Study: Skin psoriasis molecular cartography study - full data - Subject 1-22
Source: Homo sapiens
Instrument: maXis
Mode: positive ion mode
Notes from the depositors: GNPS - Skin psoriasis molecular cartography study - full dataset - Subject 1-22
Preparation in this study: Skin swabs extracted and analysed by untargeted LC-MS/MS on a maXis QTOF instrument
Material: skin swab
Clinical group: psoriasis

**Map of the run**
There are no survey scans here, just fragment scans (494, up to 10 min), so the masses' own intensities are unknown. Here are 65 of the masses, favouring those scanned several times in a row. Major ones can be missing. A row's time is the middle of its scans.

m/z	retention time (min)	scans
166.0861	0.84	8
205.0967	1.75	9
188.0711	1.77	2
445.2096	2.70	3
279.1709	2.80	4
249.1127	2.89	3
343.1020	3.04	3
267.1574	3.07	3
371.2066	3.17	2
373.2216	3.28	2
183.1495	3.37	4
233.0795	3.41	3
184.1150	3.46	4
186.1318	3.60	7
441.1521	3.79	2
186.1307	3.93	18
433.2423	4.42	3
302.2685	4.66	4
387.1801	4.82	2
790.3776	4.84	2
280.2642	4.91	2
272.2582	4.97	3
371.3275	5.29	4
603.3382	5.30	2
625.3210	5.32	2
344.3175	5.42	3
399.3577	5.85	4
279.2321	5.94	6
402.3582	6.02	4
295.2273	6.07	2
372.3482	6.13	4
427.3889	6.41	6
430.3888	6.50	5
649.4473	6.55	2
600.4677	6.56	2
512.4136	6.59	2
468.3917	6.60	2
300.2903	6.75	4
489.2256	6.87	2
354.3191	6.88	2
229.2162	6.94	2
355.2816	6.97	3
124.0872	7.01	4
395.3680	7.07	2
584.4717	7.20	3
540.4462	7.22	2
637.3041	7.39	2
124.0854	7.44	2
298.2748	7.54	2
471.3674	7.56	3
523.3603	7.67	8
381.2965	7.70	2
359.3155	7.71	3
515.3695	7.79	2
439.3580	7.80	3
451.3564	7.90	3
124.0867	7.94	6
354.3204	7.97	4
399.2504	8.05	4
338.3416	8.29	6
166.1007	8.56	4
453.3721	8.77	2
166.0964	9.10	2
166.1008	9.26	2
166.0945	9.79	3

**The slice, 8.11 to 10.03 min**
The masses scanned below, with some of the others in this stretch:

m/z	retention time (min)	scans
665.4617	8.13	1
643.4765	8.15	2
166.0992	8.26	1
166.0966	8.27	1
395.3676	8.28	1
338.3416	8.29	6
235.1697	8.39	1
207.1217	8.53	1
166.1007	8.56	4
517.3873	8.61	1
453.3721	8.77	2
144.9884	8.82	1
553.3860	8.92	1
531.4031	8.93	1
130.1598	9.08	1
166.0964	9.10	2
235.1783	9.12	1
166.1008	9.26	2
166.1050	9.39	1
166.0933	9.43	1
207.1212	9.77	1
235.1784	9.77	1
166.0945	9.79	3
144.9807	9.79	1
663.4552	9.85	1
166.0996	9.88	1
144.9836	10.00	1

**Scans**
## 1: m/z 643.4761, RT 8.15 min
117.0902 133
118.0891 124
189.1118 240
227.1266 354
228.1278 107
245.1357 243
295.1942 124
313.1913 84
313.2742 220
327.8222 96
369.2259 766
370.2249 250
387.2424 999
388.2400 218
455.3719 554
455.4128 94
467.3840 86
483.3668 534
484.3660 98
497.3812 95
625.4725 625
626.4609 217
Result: Tentative composition C36H67O9+. A better scan would help confirm this.

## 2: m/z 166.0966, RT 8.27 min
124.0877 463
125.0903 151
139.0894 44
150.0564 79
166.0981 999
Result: C8H12N3O+; most likely C8H11N3O as [M+H]+. No structure assigned. A better scan would help confirm this.
Peak assignments:
  124.0877 = C6H10N3+
  166.0981 = C8H12N3O+ (precursor)

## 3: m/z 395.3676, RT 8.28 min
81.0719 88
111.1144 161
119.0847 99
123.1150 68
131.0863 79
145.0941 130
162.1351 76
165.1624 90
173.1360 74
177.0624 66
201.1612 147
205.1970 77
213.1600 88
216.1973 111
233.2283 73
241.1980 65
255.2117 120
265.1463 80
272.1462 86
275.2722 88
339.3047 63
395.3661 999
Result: Ion formula C29H47+; adduct and structure open. A better scan would help confirm this.

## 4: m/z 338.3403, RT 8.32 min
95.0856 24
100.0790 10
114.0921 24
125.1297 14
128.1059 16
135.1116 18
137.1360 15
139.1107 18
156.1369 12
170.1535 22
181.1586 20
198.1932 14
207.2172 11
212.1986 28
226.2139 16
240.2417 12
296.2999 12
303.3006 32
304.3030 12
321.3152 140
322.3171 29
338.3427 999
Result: Likely the lipid FA 22:1 amide (C22H43NO, [M+H]+).
Peak assignments:
  95.0856 = C7H11+
  114.0921 = C6H12NO+
  128.1059 = C7H14NO+
  139.1107 = C9H15O+
  156.1369 = C9H18NO+
  170.1535 = C10H20NO+
  181.1586 = C12H21O+
  321.3152 = C22H41O+
  338.3427 = C22H44NO+ (precursor)

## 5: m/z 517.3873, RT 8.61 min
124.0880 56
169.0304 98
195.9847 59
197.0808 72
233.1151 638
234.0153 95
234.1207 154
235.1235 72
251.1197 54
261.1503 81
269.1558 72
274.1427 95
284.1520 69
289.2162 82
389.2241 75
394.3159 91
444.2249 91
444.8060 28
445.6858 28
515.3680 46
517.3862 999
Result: Tentative composition C32H53O5+. A better scan would help confirm this.

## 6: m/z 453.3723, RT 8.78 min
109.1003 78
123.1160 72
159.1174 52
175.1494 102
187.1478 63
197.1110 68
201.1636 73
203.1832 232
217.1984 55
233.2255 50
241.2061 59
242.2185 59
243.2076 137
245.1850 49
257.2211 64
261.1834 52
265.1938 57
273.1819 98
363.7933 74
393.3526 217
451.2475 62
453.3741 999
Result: Tentative composition C31H49O2+.

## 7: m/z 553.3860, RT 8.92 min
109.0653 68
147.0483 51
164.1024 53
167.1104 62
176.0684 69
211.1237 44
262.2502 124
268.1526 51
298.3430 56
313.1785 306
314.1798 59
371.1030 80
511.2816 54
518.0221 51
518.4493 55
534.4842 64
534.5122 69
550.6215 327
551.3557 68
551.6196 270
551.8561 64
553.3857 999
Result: Tentative composition C33H54NaO5+. A better scan would help confirm this.

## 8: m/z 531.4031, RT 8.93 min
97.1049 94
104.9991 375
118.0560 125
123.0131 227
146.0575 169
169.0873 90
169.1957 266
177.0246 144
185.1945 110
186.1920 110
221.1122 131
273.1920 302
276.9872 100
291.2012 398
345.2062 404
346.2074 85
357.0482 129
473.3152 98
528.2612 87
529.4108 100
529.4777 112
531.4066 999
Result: Ion formula C30H59O5S+; adduct and structure open. A better scan would help confirm this.

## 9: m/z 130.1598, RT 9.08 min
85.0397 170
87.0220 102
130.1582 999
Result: Tentative composition C8H20N+. A better scan would help confirm this.

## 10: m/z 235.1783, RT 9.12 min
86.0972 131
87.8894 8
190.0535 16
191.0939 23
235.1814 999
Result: C14H23N2O+; most likely C14H22N2O as [M+H]+. No structure assigned. A better scan would help confirm this.
Peak assignments:
  86.0972 = C5H12N+
  235.1814 = C14H23N2O+ (precursor)

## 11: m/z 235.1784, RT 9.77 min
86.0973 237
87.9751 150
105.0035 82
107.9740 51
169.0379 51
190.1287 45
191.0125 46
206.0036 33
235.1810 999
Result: Ion formula C14H23N2O+; adduct and structure open. A better scan would help confirm this.

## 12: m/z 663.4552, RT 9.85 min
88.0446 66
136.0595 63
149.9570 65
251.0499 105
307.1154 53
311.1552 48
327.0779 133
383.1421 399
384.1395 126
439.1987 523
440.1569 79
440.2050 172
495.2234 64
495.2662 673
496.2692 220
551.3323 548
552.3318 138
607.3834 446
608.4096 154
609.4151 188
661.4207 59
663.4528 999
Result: [M+H]+ of C42H63O4P, probably Tris(2,4-di-tert-butylphenyl)phosphate, CC(C)(C)c1ccc(OP(=O)(Oc2ccc(C(C)(C)C)cc2C(C)(C)C)Oc2ccc(C(C)(C)C)cc2C(C)(C)C)c(C(C)(C)C)c1.

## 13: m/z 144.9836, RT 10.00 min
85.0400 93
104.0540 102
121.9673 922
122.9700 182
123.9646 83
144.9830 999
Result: Tentative composition C5H2N2NaS+. A better scan would help confirm this. Some main peaks are unassigned, so the spectrum may be mixed.

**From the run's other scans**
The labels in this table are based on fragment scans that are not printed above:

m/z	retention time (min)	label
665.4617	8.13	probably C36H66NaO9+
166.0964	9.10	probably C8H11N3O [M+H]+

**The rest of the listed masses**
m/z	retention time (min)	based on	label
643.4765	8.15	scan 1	tentatively C36H67O9+
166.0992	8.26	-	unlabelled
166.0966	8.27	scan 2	probably C8H11N3O [M+H]+
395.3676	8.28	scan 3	probably C29H47+
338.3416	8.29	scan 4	likely FA 22:1 amide, C22H43NO [M+H]+, usually a lab contaminant
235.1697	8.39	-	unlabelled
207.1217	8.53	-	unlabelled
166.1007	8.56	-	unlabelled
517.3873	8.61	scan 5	tentatively C32H53O5+
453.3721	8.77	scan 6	tentatively C31H49O2+
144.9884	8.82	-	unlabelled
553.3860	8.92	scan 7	tentatively C33H54NaO5+
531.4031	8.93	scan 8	probably C30H59O5S+
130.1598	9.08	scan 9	tentatively C8H20N+
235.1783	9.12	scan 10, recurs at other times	probably C14H22N2O [M+H]+ (perhaps background, or a peak's tail)
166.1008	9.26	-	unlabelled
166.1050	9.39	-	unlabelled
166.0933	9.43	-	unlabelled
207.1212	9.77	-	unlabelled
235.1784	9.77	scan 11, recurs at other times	probably C14H23N2O+ (perhaps background, or a peak's tail)
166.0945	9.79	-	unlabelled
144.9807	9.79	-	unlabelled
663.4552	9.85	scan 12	likely Tris(2,4-di-tert-butylphenyl)phosphate, C42H63O4P [M+H]+, usually a lab contaminant
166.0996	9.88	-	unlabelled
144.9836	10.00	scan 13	tentatively C5H2N2NaS+ (the spectrum may be mixed)